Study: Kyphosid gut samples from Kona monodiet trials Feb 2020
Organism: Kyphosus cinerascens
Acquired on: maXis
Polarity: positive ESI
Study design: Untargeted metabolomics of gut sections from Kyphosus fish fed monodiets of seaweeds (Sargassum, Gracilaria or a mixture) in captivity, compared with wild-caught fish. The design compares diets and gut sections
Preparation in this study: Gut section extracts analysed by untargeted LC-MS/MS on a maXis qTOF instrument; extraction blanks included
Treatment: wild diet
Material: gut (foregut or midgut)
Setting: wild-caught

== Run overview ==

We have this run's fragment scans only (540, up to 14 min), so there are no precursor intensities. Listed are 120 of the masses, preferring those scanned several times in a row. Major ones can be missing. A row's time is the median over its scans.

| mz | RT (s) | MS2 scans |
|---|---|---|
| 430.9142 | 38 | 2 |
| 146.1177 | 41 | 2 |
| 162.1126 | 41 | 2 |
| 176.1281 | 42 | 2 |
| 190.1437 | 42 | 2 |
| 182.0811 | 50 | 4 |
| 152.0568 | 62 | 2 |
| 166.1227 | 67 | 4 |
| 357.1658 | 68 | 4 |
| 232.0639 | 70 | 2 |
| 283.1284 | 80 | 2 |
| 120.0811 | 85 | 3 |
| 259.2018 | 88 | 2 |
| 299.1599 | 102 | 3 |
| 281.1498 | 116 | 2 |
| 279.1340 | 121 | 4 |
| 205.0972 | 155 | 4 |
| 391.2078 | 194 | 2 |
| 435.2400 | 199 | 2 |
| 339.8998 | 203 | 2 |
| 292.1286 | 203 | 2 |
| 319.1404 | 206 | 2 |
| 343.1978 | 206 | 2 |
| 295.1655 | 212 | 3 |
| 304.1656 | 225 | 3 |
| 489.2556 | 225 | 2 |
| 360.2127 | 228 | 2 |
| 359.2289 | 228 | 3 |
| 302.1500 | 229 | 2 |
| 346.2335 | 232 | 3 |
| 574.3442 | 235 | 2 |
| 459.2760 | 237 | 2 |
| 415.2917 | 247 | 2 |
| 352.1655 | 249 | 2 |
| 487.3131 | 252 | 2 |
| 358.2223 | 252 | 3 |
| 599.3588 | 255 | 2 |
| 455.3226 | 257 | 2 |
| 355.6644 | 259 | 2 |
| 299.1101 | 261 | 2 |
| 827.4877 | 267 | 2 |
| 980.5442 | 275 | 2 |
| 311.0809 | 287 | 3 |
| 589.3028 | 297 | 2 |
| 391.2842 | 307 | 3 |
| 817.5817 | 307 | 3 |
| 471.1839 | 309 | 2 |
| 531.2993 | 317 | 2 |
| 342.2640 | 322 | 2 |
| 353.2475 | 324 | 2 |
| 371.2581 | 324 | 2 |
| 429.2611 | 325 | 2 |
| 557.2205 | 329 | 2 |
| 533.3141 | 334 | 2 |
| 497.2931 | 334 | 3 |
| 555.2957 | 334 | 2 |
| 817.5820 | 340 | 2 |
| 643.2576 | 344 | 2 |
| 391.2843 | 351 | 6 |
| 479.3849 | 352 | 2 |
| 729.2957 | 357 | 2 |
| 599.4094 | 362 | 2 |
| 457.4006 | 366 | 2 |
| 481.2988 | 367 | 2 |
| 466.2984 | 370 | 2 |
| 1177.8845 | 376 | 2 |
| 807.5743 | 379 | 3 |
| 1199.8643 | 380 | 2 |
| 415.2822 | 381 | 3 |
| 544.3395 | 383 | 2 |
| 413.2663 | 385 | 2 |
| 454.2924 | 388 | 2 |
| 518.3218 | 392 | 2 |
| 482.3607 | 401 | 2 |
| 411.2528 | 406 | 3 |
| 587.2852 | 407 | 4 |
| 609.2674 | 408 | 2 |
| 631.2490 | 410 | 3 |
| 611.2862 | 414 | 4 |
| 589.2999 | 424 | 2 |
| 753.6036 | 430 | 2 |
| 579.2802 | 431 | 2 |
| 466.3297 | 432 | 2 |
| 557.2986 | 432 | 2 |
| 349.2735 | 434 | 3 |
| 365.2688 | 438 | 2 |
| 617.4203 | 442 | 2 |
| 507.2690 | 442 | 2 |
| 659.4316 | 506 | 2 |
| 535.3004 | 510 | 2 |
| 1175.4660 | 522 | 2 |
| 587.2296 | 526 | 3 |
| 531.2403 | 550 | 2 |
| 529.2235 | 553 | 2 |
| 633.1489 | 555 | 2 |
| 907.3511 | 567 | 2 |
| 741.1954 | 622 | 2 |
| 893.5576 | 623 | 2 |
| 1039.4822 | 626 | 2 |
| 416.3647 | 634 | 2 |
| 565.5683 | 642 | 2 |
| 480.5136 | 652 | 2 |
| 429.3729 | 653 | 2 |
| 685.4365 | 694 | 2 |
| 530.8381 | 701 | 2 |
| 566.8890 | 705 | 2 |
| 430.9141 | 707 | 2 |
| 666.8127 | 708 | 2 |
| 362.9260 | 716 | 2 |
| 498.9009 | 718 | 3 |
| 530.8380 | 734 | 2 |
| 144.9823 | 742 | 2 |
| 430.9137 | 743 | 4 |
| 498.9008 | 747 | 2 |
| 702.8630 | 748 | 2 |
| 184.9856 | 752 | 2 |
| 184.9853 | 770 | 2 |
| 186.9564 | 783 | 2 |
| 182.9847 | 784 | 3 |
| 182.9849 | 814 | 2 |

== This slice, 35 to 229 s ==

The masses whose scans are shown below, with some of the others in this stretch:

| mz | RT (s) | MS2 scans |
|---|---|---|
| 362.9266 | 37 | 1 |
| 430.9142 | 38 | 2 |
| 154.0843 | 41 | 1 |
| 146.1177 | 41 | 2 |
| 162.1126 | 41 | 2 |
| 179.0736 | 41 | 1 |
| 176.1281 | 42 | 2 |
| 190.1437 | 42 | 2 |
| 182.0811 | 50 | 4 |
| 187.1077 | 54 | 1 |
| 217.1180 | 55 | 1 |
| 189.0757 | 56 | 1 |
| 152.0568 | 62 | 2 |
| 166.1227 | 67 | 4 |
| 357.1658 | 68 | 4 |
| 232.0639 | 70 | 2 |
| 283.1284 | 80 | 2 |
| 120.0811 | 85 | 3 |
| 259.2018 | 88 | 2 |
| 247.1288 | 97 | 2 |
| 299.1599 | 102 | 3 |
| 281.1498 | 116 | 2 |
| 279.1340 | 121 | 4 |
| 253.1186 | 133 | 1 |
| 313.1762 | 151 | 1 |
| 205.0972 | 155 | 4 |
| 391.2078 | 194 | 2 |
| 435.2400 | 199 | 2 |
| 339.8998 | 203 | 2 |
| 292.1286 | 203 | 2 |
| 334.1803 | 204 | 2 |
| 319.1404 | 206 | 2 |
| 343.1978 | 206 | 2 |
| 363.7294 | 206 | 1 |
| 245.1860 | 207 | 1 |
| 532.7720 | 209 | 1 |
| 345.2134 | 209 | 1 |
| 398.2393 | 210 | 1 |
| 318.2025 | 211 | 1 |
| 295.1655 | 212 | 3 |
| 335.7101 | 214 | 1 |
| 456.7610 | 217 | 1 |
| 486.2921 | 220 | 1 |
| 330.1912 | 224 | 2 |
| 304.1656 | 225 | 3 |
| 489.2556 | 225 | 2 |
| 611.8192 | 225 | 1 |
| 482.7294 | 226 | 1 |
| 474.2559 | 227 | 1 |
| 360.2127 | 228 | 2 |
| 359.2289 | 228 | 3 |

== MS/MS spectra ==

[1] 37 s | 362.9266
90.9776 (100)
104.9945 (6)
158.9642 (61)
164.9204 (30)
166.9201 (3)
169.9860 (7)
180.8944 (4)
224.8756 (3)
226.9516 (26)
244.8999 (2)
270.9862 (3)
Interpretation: Reads as salt cluster ion. Estimated probability 0.94.

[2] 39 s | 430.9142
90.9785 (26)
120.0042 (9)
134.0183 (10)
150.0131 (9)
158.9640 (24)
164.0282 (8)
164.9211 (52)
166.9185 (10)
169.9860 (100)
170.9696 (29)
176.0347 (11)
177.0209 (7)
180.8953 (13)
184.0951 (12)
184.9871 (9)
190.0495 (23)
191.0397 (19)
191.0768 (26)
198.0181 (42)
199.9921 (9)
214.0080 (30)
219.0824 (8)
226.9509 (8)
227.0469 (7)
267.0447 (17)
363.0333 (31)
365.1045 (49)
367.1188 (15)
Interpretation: Reads as salt cluster ion. This scan alone may not settle the call. Estimated probability 0.83.

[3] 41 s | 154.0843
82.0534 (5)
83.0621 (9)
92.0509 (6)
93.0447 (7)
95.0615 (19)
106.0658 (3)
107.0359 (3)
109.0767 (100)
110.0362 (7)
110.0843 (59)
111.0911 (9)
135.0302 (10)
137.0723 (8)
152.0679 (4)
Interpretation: By mass alone: 109.0767 C6H9N2+, 93.0447 C5H5N2+. No formula scored well. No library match.

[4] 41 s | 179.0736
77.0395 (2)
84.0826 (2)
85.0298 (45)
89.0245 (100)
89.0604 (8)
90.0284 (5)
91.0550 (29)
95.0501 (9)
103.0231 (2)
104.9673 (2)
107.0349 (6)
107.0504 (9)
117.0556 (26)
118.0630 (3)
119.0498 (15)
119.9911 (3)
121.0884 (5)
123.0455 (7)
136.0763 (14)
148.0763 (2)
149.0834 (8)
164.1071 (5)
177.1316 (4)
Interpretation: Best ion formula, uncertain: C7H15O3S+. This scan alone may not settle the call.

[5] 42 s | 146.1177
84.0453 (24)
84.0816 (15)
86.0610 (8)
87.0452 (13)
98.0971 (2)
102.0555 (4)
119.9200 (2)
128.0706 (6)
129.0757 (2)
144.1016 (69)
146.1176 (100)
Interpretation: Composition C7H16NO2+; not identified further. This scan alone may not settle the call.

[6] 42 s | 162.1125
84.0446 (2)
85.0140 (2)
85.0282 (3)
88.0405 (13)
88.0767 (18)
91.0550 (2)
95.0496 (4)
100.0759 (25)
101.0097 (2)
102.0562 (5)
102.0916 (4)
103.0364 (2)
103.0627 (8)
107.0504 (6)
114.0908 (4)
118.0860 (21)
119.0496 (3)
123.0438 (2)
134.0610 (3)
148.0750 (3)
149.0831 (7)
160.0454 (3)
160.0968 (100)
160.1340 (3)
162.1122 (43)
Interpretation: Composition C7H16NO3+; not identified further.

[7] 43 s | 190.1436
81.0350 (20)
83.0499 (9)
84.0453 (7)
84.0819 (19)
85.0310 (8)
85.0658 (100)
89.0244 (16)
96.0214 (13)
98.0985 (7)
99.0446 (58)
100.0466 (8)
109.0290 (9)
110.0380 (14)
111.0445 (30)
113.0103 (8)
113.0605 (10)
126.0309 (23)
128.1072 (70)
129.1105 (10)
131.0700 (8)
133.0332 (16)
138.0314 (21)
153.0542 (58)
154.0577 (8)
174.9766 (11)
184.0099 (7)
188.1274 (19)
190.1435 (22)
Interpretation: Best ion formula, uncertain: C9H20NO3+. Estimated probability 0.54.
Peak assignments: 190.1435: C9H20NO3+ precursor; 131.0700: C6H11O3+ (C3H9N lost); 128.1072: C7H14NO+ (C2H6O2 lost); 113.0605: C6H9O2+; 99.0446: C5H7O2+; 89.0244: C3H5O3+; 85.0658: C5H9O+; 84.0453: C4H6NO+; 83.0499: C5H7O+

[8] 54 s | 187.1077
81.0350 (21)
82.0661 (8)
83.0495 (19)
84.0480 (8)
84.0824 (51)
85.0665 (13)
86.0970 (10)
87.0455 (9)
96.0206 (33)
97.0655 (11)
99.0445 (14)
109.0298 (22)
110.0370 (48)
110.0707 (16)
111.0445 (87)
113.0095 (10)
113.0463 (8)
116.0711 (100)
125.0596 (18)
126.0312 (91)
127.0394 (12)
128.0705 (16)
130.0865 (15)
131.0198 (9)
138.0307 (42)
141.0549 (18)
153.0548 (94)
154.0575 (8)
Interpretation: Best ion formula, uncertain: C8H15N2O3+. Estimated probability 0.73.
Structure candidates for C8H14N2O3 [M+H]+, most likely first: 11% Alanyl-proline, CC(N)C(=O)N1CCCC1C(=O)O; 4% 1-(3-aminopropanoyl)pyrrolidine-2-carboxylic acid, NCCC(=O)N1CCCC1C(=O)O; 85% other
Peak assignments: 141.0549: C7H9O3+ (CH6N2 lost); 130.0865: C6H12NO2+ (C2H3NO lost); 128.0705: C6H10NO2+ (C2H5NO lost); 127.0394: C6H7O3+ (C2H8N2 lost); 126.0312: C6H6O3+•; 125.0596: C7H9O2+ (CH6N2O lost); 116.0711: C5H10NO2+ (C3H5NO lost); 111.0445: C6H7O2+ (C2H8N2O lost); 110.0370: C6H6O2+•; 99.0445: C5H7O2+ (C3H8N2O lost); 97.0655: C6H9O+ (C2H6N2O2 lost); 96.0206: C5H4O2+•; 86.0970: C5H12N+; 83.0495: C5H7O+; 82.0661: C5H8N+

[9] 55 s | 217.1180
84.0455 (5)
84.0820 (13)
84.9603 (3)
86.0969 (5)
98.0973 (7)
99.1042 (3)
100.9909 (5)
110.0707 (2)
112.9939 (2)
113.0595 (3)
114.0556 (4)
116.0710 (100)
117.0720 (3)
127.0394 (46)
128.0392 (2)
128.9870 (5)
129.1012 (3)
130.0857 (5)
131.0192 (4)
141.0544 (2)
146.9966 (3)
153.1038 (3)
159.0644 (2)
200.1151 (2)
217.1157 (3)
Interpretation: C9H17N2O4+; most likely C9H16N2O4 as [M+H]+. No structure assigned. Estimated probability 0.74. Likely class: Carboxylic acids and derivatives.
Peak assignments: 130.0857: C6H12NO2+ (C3H5NO2 lost); 127.0394: C6H7O3+ (C3H10N2O lost); 116.0710: C5H10NO2+; 98.0973: C6H12N+; 86.0969: C5H12N+

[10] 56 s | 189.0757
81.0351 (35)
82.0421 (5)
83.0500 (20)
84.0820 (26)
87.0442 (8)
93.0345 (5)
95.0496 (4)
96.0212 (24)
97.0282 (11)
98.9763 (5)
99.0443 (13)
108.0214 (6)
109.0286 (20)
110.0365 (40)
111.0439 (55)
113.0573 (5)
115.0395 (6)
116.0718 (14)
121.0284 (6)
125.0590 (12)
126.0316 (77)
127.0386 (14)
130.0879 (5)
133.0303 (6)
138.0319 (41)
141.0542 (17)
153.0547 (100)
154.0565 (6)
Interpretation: Neutral losses: 2 H2O to 153.0547, CH2O2 + H2O to 125.0590. By mass alone: 115.0395 C5H7O3+, 111.0439 C6H7O2+, 99.0443 C5H7O2+, 87.0442 C4H7O2+. No formula scored well. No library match.

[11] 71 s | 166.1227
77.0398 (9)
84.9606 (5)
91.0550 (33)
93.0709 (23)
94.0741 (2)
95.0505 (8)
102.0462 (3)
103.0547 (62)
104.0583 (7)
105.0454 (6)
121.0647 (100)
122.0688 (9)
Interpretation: Neutral losses: C2H7N to 121.0647. By mass alone: 121.0647 C8H9O+. No formula scored well. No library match.

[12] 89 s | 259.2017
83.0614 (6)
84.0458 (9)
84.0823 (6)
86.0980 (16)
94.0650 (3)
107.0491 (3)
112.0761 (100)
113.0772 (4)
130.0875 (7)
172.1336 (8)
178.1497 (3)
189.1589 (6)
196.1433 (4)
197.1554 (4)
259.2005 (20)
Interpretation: By mass alone: 172.1336 C9H18NO2+, 112.0761 C6H10NO+. Formula candidates: C13H27N2O3+, score 0.29. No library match.

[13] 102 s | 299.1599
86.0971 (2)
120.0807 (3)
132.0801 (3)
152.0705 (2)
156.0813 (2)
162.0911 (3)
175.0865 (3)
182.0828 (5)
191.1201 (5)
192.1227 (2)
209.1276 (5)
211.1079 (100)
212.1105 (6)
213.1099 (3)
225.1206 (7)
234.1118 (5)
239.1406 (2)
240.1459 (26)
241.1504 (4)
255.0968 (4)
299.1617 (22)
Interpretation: Best ion formula, uncertain: C14H23N2O5+. Another ion of the same compound would help confirm this. Estimated probability 0.60.
Peak assignments: 299.1617: C14H23N2O5+ precursor; 255.0968: C11H15N2O5+ (C3H8 lost); 211.1079: C10H15N2O3+ (C4H8O2 lost)

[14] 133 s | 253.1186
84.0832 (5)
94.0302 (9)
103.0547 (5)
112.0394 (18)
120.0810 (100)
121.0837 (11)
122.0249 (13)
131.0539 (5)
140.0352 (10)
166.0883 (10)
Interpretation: C12H17N2O4+; most likely C12H16N2O4 as [M+H]+. No structure assigned. Estimated probability 0.83.
Structure candidates for C12H16N2O4 [M+H]+, most likely first: 11% H-Phe-Ser-OH, NC(Cc1ccccc1)C(=O)NC(CO)C(=O)O; 5% Ser-phe, NC(CO)C(=O)NC(Cc1ccccc1)C(=O)O; 84% other
Peak assignments: 140.0352: C6H6NO3+; 120.0810: C8H10N+; 112.0394: C5H6NO2+; 103.0547: C8H7+

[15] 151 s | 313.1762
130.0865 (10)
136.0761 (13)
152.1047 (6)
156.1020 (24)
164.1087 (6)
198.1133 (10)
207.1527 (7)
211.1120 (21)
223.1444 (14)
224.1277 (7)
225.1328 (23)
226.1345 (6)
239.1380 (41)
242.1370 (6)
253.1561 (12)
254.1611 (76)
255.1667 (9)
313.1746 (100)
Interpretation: Neutral losses: C2H4O2 to 253.1561. By mass alone: 156.1020 C8H14NO2+, 136.0761 C8H10NO+, 130.0865 C6H12NO2+. No formula scored well. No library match.

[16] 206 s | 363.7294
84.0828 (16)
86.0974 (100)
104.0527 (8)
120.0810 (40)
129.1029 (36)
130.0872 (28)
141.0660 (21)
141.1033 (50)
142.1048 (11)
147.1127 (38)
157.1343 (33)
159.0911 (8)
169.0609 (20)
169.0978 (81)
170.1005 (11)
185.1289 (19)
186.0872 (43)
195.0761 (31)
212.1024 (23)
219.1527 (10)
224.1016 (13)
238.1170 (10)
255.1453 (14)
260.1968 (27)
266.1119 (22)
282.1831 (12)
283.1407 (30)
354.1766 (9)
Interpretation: By mass alone: 157.1343 C8H17N2O+, 147.1127 C6H15N2O2+, 141.0660 C6H9N2O2+, 129.1029 C6H13N2O+, 120.0810 C8H10N+. No formula scored well. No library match.

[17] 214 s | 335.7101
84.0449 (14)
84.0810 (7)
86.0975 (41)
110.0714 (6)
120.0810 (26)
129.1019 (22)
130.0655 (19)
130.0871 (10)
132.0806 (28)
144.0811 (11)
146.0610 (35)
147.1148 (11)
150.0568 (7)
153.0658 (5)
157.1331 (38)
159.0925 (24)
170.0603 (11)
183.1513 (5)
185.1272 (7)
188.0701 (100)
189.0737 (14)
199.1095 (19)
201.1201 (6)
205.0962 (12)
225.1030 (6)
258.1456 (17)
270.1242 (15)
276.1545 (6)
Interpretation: By mass alone: 132.0806 C9H10N+, 130.0871 C6H12NO2+, 130.0655 C9H8N+, 120.0810 C8H10N+, 110.0714 C5H8N3+, 84.0810 C5H10N+, 84.0449 C4H6NO+. No formula scored well. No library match.

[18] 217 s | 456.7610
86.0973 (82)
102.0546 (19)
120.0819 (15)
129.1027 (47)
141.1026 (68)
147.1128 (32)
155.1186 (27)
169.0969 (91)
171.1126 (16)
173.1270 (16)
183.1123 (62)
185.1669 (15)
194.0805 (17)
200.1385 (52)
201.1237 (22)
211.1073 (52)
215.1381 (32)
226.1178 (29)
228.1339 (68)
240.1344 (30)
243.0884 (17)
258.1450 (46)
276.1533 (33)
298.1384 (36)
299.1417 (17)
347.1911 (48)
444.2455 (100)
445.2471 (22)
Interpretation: By mass alone: 155.1186 C8H15N2O+, 147.1128 C6H15N2O2+, 141.1026 C7H13N2O+, 129.1027 C6H13N2O+, 102.0546 C4H8NO2+. No formula scored well. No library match.

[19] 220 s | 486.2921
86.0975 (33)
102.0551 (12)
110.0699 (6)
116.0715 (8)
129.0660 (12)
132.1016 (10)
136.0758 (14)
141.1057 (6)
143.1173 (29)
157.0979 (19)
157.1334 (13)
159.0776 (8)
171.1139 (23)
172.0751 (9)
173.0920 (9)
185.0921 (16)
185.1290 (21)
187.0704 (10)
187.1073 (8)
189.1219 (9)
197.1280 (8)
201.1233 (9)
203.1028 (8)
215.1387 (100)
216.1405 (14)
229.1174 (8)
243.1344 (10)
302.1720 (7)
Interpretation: Best ion formula, uncertain: C22H40N5O7+. Estimated probability 0.54.
Peak assignments: 302.1720: C13H24N3O5+; 243.1344: C11H19N2O4+; 215.1387: C10H19N2O3+; 203.1028: C8H15N2O4+; 201.1233: C9H17N2O3+; 197.1280: C10H17N2O2+; 187.1073: C8H15N2O3+; 185.1290: C9H17N2O2+; 185.0921: C8H13N2O3+; 173.0920: C7H13N2O3+; 172.0751: C11H10NO+; 171.1139: C8H15N2O2+; 159.0776: C6H11N2O3+; 157.1334: C8H17N2O+; 157.0979: C7H13N2O2+; 143.1173: C7H15N2O+; 136.0758: C8H10NO+; 132.1016: C6H14NO2+; 129.0660: C5H9N2O2+; 116.0715: C5H10NO2+; 102.0551: C4H8NO2+; 86.0975: C5H12N+

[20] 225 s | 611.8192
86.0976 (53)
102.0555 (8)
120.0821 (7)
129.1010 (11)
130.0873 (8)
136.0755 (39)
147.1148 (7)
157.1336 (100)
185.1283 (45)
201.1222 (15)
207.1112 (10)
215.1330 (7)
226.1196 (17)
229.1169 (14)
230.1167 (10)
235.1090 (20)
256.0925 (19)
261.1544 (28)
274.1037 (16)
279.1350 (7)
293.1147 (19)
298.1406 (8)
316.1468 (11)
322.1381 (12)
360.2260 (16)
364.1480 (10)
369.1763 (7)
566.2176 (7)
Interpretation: By mass alone: 157.1336 C8H17N2O+, 102.0555 C4H8NO2+. No formula scored well. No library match.

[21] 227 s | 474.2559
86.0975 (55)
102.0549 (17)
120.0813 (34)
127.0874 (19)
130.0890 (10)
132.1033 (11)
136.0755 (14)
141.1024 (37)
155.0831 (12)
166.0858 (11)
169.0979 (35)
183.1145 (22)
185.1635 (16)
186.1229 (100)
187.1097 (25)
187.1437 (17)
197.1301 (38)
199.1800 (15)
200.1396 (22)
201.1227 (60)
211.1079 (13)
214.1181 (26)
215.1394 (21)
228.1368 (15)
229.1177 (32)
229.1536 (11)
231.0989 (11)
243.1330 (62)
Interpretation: C20H36N5O8+; most likely C20H35N5O8 as [M+H]+. No structure assigned. This scan alone may not settle the call. Estimated probability 0.73.
Peak assignments: 243.1330: C9H17N5O3+•; 215.1394: C10H19N2O3+; 214.1181: C9H16N3O3+; 211.1079: C10H15N2O3+; 200.1396: C9H18N3O2+; 199.1800: C11H23N2O+; 187.1437: C9H19N2O2+; 169.0979: C8H13N2O2+; 166.0858: C9H12NO2+; 141.1024: C7H13N2O+; 136.0755: C8H10NO+; 127.0874: C6H11N2O+; 120.0813: C8H10N+; 102.0549: C4H8NO2+; 86.0975: C5H12N+

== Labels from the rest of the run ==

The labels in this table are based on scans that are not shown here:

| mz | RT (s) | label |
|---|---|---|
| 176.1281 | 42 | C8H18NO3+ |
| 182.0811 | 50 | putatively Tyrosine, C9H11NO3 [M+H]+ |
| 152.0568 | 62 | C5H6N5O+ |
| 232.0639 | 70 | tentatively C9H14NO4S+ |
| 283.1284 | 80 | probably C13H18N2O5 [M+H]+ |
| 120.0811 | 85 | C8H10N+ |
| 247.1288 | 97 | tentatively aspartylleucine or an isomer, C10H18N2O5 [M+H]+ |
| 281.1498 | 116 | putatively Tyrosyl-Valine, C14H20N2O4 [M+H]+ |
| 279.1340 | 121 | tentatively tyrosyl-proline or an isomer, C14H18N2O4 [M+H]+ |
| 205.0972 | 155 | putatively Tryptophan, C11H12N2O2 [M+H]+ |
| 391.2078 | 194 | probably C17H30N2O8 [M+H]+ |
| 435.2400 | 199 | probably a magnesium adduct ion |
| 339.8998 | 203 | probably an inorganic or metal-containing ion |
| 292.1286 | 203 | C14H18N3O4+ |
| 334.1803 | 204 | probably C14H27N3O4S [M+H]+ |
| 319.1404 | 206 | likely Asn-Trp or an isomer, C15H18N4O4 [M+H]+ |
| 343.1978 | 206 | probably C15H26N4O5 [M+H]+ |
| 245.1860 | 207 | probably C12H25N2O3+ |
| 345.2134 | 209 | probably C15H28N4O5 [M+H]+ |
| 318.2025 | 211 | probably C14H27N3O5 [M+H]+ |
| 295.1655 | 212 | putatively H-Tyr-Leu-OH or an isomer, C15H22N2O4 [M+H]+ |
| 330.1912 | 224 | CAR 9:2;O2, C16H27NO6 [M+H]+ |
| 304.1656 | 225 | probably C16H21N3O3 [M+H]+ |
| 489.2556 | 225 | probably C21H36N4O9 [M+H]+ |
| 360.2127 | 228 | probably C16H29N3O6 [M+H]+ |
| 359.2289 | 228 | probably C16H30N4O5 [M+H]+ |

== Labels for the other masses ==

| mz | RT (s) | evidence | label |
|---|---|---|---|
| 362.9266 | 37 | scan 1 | probably a salt cluster ion |
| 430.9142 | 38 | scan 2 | probably a salt cluster ion |
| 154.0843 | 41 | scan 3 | unknown |
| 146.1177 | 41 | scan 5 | probably C7H16NO2+ |
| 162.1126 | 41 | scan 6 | probably C7H16NO3+ |
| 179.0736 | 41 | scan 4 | tentatively C7H15O3S+ |
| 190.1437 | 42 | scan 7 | tentatively C9H20NO3+ |
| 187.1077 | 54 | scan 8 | tentatively C8H15N2O3+ |
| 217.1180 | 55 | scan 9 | probably C9H16N2O4 [M+H]+ |
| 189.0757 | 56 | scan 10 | unknown |
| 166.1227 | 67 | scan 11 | unknown |
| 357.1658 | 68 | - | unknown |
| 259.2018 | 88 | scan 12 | unknown |
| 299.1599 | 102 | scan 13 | tentatively C14H23N2O5+ |
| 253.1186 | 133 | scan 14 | probably C12H16N2O4 [M+H]+ |
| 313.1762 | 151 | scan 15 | unknown |
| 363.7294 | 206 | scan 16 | unknown |
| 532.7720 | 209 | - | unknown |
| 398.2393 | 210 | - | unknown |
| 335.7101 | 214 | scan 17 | unknown |
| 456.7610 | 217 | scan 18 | unknown |
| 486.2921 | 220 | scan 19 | tentatively C22H40N5O7+ |
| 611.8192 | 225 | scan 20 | unknown |
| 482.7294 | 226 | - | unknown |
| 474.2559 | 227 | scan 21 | probably C20H35N5O8 [M+H]+ |